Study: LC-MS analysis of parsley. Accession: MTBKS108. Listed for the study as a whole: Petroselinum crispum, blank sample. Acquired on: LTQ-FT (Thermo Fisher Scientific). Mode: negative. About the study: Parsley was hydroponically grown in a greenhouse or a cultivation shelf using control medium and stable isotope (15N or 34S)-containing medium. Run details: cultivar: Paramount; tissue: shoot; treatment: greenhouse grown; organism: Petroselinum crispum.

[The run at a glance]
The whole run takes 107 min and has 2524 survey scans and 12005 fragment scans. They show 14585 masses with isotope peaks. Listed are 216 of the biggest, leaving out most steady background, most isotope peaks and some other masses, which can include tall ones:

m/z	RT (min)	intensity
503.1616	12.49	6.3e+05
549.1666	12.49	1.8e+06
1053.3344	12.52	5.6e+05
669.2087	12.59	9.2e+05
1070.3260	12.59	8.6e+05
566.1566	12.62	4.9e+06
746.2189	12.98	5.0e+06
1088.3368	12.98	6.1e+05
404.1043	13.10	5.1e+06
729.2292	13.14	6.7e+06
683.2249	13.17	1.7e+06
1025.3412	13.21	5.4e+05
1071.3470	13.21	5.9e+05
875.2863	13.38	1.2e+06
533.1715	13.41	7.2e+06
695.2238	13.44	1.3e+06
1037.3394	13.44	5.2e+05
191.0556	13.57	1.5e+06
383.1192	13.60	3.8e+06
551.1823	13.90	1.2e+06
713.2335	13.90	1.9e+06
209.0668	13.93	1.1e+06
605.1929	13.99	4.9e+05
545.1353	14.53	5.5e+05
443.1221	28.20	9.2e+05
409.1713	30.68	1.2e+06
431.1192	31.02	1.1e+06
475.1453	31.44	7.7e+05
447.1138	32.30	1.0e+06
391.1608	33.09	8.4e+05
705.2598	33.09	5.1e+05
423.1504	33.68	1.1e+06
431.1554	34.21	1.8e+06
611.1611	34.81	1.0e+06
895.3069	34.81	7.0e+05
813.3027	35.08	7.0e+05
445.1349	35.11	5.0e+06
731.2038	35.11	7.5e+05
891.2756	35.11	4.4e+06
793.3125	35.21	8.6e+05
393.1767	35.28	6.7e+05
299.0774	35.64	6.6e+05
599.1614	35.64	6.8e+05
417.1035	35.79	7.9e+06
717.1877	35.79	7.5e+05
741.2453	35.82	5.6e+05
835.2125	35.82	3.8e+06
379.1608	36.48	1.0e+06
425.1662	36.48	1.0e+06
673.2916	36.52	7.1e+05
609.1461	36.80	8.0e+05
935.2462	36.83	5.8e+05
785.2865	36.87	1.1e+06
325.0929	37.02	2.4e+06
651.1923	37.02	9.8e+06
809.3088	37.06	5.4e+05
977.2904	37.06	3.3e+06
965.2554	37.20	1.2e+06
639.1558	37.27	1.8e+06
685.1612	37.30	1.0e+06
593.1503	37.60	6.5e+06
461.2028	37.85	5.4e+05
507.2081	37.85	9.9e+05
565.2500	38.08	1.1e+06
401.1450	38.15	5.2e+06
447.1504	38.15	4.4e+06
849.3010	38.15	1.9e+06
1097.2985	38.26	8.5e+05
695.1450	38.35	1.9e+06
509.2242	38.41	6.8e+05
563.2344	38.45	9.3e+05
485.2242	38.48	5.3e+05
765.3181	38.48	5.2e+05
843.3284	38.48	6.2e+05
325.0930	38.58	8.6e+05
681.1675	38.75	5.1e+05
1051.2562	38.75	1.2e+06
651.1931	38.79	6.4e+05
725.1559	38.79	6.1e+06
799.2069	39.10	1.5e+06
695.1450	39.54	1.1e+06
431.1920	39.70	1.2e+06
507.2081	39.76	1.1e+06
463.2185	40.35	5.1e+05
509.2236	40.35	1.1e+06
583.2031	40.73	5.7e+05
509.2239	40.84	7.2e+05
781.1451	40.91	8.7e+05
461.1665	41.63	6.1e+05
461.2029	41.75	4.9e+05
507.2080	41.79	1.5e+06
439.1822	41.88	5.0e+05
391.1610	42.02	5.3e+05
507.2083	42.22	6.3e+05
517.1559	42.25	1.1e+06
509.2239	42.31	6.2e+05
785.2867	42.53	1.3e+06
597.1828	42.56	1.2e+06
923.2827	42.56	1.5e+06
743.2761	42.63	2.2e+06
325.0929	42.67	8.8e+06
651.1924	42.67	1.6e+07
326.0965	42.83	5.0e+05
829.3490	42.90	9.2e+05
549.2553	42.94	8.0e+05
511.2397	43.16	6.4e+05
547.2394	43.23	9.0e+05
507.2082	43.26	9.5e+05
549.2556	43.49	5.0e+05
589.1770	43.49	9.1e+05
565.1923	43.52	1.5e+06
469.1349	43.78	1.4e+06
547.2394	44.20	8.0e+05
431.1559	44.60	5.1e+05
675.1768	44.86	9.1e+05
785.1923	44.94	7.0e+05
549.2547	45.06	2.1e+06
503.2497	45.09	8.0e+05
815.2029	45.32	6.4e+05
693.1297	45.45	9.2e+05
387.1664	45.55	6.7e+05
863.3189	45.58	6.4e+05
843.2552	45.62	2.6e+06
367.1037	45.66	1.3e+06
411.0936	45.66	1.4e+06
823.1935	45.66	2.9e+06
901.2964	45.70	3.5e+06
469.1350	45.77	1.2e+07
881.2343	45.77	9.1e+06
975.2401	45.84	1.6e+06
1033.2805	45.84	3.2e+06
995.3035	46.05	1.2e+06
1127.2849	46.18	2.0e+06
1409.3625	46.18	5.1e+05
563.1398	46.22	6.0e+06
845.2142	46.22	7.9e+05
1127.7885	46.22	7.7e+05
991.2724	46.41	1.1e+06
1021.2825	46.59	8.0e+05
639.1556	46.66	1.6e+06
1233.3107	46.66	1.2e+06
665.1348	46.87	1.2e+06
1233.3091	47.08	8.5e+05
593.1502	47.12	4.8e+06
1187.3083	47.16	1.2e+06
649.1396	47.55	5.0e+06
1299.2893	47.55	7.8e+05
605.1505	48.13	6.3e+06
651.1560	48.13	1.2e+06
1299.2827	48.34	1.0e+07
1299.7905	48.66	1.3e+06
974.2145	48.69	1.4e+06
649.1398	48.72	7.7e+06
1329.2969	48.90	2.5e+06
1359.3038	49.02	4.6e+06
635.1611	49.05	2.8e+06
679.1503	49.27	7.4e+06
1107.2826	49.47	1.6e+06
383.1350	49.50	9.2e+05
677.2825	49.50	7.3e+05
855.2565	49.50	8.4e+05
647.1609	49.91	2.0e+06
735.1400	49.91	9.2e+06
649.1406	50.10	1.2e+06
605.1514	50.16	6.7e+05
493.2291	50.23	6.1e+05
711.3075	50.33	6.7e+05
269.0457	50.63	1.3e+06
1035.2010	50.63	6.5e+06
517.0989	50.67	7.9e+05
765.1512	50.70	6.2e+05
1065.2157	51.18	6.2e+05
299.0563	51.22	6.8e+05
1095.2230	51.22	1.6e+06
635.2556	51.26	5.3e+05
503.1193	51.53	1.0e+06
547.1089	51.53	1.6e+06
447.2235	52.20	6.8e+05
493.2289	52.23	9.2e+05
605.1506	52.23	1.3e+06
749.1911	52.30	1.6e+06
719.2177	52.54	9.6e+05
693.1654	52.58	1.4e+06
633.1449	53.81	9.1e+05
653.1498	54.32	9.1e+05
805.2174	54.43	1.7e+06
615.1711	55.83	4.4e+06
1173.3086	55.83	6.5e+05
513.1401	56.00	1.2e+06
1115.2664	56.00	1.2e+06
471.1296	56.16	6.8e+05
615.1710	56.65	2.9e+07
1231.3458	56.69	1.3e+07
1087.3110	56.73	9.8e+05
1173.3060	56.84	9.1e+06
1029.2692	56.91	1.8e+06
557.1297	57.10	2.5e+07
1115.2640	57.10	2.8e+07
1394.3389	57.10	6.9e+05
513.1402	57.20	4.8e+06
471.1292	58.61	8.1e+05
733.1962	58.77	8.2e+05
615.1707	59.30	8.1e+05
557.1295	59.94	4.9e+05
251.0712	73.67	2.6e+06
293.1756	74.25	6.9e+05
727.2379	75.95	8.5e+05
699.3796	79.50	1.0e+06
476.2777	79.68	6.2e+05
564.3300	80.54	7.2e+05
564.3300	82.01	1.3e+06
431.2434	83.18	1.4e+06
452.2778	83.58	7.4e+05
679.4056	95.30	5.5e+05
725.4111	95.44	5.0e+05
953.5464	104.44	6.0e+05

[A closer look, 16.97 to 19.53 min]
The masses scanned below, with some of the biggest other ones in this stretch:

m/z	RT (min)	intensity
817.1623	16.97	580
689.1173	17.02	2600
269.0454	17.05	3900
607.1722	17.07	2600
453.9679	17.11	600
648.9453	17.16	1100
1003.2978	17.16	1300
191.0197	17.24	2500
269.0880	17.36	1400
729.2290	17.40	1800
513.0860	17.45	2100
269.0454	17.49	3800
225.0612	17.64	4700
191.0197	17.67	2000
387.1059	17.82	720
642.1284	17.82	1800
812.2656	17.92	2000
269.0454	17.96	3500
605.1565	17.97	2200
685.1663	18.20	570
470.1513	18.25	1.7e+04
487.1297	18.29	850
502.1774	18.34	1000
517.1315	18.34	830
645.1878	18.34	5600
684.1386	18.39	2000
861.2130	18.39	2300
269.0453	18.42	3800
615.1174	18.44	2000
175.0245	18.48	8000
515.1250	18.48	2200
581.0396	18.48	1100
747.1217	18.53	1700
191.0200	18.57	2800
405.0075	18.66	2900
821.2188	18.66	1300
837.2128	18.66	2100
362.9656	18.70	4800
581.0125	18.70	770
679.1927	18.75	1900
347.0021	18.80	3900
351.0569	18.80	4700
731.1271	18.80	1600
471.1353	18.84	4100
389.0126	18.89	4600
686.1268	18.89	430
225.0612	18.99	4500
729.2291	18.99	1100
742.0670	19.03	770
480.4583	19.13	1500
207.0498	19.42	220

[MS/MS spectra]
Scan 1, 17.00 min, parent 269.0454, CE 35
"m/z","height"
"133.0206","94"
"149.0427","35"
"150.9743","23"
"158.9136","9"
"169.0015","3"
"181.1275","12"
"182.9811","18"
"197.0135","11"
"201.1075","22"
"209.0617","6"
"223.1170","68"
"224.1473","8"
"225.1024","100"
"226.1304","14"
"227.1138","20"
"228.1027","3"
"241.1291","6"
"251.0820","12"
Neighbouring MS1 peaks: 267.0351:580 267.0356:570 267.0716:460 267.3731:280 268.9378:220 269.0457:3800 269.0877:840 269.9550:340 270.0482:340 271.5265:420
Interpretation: Best ion formula, uncertain: C15H9O5-. A better scan would help confirm this. Much of the strong signal is not assigned to this ion.

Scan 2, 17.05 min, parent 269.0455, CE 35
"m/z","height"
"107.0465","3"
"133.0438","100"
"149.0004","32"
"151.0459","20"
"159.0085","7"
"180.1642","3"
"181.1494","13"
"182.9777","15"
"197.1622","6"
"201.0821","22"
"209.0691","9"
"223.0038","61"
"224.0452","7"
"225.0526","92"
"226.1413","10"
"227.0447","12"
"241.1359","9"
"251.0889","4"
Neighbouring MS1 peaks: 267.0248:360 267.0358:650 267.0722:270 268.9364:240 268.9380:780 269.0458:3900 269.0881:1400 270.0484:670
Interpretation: Best ion formula, uncertain: C15H9O5-.

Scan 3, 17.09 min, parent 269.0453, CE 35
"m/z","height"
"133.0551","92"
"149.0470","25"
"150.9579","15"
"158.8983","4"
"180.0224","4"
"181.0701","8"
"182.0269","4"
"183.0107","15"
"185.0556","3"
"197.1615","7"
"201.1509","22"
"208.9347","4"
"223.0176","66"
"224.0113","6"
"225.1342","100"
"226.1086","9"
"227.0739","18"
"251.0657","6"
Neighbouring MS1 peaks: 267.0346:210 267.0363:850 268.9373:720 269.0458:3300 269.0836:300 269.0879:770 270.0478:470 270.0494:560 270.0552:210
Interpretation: Best ion formula, uncertain: C15H9O5-. A better scan would help confirm this. Much of the strong signal is not assigned to this ion.

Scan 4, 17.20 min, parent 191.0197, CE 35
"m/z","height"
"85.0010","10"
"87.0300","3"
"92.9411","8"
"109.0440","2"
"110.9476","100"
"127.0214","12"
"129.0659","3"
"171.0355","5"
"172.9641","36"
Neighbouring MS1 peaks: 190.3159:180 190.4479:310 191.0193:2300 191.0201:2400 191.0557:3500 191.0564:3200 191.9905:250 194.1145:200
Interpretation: Best ion formula, uncertain: C6H7O7-. Much of the strong signal is not assigned to this ion. The spectrum may be mixed.

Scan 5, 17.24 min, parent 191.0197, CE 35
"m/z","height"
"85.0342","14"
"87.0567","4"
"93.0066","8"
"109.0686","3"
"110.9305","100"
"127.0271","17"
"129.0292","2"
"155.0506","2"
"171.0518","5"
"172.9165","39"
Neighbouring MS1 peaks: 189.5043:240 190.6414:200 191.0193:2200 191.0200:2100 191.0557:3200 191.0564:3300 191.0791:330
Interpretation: Best ion formula, uncertain: C6H7O7-. A better scan would help confirm this. Much of the strong signal is not assigned to this ion. The spectrum may be mixed.

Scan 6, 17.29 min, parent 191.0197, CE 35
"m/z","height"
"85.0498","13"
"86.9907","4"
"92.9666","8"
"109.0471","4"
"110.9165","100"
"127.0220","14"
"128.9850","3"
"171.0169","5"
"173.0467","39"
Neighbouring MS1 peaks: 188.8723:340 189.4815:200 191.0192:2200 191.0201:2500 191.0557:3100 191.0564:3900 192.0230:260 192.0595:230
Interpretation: Likely inorganic or metal-containing ion. The spectrum may be mixed.

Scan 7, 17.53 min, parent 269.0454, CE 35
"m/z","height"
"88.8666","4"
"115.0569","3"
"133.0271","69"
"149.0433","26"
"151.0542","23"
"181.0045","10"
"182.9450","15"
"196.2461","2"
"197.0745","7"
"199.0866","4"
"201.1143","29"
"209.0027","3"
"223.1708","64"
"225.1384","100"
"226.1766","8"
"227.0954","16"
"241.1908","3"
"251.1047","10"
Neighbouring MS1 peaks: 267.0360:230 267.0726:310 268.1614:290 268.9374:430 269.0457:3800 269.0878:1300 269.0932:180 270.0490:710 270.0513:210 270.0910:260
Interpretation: Best ion formula, uncertain: C15H9O5-. Much of the strong signal is not assigned to this ion.

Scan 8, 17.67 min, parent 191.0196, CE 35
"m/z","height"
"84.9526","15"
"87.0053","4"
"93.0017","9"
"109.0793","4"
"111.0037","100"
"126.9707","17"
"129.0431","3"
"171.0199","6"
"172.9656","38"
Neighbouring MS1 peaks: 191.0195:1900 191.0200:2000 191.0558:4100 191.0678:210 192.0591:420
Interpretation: Likely inorganic or metal-containing ion. A better scan would help confirm this. The spectrum may be mixed.

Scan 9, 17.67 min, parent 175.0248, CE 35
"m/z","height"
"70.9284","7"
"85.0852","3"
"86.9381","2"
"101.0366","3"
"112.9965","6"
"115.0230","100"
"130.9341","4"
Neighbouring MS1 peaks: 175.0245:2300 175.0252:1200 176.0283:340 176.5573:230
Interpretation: Best ion formula, uncertain: C6H7O6-. A better scan would help confirm this. Much of the strong signal is not assigned to this ion.

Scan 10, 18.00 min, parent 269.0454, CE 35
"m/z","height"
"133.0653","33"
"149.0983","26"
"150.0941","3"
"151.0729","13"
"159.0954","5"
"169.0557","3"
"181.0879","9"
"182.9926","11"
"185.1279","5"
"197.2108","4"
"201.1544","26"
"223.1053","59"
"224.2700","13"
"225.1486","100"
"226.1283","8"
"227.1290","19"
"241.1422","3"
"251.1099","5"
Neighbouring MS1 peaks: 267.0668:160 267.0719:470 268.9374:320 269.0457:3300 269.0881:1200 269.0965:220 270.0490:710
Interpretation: Best ion formula, uncertain: C15H9O5-. Much of the strong signal is not assigned to this ion.

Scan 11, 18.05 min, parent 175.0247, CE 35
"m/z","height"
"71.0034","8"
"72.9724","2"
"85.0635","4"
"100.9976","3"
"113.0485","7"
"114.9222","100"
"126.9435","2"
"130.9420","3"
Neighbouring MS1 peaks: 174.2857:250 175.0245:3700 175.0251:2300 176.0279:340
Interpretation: Best ion formula, uncertain: C6H7O6-. Much of the strong signal is not assigned to this ion.

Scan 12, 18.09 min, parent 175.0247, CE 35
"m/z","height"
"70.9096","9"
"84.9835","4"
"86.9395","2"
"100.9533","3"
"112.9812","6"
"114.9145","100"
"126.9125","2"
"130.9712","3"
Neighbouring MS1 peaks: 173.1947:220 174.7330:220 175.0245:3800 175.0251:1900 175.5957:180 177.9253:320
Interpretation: Best ion formula, uncertain: C6H7O6-. A better scan would help confirm this. Much of the strong signal is not assigned to this ion.

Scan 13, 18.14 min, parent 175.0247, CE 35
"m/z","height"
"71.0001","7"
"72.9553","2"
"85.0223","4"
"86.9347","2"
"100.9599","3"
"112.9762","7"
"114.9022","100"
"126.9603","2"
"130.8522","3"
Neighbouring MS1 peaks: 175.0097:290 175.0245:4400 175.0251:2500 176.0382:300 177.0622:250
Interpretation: Best ion formula, uncertain: C6H7O6-. A better scan would help confirm this. Much of the strong signal is not assigned to this ion.

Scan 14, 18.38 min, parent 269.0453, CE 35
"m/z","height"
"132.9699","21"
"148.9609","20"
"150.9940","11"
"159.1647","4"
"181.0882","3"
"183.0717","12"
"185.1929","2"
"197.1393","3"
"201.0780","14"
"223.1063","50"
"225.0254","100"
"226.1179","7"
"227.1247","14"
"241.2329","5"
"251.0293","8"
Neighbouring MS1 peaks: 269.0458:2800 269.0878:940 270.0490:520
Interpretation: The ion is C15H9O5-. A better scan would help confirm this. Much of the strong signal is not assigned to this ion.

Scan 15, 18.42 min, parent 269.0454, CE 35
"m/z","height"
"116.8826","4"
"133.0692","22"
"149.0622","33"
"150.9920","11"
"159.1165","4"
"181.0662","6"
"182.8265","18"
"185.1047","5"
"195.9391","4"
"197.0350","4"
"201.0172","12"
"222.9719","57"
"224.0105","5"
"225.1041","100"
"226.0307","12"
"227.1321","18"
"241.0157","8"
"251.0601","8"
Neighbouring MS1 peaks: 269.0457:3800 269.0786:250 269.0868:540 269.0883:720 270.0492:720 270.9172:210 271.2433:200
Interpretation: Best ion formula, uncertain: C15H9O5-. Much of the strong signal is not assigned to this ion.

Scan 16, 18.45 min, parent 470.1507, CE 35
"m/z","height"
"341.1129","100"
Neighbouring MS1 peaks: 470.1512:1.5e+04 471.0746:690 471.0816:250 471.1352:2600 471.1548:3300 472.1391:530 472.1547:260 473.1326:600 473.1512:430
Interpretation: Candidate ion formulas, none certain: C28H22F2N3S-, score 0.60. If right, neutral C28H23F2N3S, [M-H]-.

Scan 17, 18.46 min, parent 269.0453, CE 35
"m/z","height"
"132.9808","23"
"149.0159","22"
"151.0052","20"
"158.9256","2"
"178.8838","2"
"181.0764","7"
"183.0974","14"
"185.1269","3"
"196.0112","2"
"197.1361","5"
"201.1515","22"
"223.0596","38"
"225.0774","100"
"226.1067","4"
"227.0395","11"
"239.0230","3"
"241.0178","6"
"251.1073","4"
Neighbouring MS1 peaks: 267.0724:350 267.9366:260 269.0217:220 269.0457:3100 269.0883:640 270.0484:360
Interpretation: The ion is C15H9O5-. A better scan would help confirm this. Much of the strong signal is not assigned to this ion.

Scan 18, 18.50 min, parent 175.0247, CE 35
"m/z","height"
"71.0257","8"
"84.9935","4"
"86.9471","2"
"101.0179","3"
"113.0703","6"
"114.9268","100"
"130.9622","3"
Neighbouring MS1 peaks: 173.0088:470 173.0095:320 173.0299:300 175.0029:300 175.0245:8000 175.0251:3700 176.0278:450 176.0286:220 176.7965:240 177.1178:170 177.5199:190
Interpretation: Likely inorganic or metal-containing ion. A better scan would help confirm this.

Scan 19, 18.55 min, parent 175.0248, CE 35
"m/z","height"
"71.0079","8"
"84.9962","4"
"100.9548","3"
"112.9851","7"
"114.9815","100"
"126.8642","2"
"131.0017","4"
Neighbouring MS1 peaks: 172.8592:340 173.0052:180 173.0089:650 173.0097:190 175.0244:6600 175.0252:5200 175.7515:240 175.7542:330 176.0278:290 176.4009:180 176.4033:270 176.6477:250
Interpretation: Best ion formula, uncertain: C6H7O6-. A better scan would help confirm this. Much of the strong signal is not assigned to this ion.

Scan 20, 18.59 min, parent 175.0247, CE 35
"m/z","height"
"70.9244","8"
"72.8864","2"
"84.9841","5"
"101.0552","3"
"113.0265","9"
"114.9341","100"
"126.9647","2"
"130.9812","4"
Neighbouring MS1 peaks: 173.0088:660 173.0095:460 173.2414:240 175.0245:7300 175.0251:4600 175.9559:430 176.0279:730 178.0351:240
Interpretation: Best ion formula, uncertain: C6H7O6-. Much of the strong signal is not assigned to this ion.

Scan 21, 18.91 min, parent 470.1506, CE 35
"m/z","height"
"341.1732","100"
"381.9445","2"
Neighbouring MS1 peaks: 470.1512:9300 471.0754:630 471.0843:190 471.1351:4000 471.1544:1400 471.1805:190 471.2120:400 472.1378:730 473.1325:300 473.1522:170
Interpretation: Candidate ion formulas, none certain: C25H23F3N3OS-, score 0.38.

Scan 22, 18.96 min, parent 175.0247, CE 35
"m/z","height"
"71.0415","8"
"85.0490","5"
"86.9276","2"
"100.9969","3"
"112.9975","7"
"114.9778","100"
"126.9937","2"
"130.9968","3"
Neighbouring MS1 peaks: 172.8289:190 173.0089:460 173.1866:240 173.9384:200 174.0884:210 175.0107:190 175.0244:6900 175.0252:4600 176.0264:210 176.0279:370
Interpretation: Best ion formula, uncertain: C6H7O6-. Much of the strong signal is not assigned to this ion.

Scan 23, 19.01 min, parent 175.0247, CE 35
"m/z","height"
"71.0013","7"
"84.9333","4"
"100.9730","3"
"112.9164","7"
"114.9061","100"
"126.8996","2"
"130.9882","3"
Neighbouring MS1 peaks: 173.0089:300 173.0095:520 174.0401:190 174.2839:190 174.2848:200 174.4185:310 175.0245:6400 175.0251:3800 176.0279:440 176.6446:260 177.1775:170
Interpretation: Best ion formula, uncertain: C6H7O6-. A better scan would help confirm this. Much of the strong signal is not assigned to this ion.

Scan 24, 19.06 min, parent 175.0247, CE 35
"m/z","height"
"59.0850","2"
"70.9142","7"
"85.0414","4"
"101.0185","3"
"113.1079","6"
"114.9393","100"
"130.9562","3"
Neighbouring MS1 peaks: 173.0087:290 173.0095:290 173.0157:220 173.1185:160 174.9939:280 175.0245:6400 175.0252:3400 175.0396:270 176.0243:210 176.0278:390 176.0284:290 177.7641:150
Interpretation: Best ion formula, uncertain: C6H7O6-. Much of the strong signal is not assigned to this ion.

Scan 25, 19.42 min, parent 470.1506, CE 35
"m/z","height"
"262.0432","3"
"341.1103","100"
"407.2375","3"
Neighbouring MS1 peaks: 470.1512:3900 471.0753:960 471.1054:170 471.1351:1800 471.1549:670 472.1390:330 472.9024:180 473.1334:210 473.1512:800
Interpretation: Best ion formula, uncertain: C17H28NO14-.
Fragment ions:
- 341.1103 C12H21O11-

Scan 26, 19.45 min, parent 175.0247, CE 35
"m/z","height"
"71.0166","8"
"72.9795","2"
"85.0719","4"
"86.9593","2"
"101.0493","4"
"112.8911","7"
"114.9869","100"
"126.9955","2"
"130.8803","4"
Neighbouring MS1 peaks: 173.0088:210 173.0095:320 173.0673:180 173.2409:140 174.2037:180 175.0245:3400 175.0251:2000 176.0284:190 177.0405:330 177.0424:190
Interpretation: Best ion formula, uncertain: C6H7O6-. A better scan would help confirm this. Much of the strong signal is not assigned to this ion.

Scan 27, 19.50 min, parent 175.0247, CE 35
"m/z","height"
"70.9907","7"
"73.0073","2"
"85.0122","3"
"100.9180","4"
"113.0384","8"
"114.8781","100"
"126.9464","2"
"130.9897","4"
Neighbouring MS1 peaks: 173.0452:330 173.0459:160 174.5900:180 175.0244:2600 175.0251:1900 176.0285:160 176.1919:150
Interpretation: The ion is C6H7O6-. Much of the strong signal is not assigned to this ion.

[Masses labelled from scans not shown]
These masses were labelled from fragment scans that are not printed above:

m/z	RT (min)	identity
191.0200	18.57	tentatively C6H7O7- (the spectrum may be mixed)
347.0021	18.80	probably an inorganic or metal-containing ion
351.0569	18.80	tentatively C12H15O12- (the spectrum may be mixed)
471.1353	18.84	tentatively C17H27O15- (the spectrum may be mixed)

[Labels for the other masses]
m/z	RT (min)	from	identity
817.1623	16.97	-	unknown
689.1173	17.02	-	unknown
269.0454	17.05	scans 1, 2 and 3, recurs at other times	tentatively C15H9O5- (the spectrum may be mixed) (perhaps background, or a peak's tail)
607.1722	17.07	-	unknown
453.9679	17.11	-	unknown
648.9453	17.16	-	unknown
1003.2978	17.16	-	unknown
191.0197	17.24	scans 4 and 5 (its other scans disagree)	tentatively C6H7O7- (the spectrum may be mixed)
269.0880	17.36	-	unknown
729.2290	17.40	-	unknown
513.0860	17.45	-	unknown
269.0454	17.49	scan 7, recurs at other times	tentatively C15H9O5- (the spectrum may be mixed) (perhaps background, or a peak's tail)
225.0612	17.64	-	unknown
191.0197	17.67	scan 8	probably an inorganic or metal-containing ion
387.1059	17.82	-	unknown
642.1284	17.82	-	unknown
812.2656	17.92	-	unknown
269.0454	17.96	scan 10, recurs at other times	tentatively C15H9O5- (the spectrum may be mixed) (perhaps background, or a peak's tail)
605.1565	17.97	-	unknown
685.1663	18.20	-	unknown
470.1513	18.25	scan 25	tentatively C17H28NO14-
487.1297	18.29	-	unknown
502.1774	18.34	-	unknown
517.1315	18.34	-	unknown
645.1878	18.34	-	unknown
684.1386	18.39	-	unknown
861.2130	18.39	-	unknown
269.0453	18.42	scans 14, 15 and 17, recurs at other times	probably C15H9O5- (the spectrum may be mixed) (perhaps background, or a peak's tail)
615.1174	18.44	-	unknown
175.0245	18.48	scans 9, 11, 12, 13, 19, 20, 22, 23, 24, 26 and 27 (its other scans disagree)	tentatively C6H7O6- (the spectrum may be mixed)
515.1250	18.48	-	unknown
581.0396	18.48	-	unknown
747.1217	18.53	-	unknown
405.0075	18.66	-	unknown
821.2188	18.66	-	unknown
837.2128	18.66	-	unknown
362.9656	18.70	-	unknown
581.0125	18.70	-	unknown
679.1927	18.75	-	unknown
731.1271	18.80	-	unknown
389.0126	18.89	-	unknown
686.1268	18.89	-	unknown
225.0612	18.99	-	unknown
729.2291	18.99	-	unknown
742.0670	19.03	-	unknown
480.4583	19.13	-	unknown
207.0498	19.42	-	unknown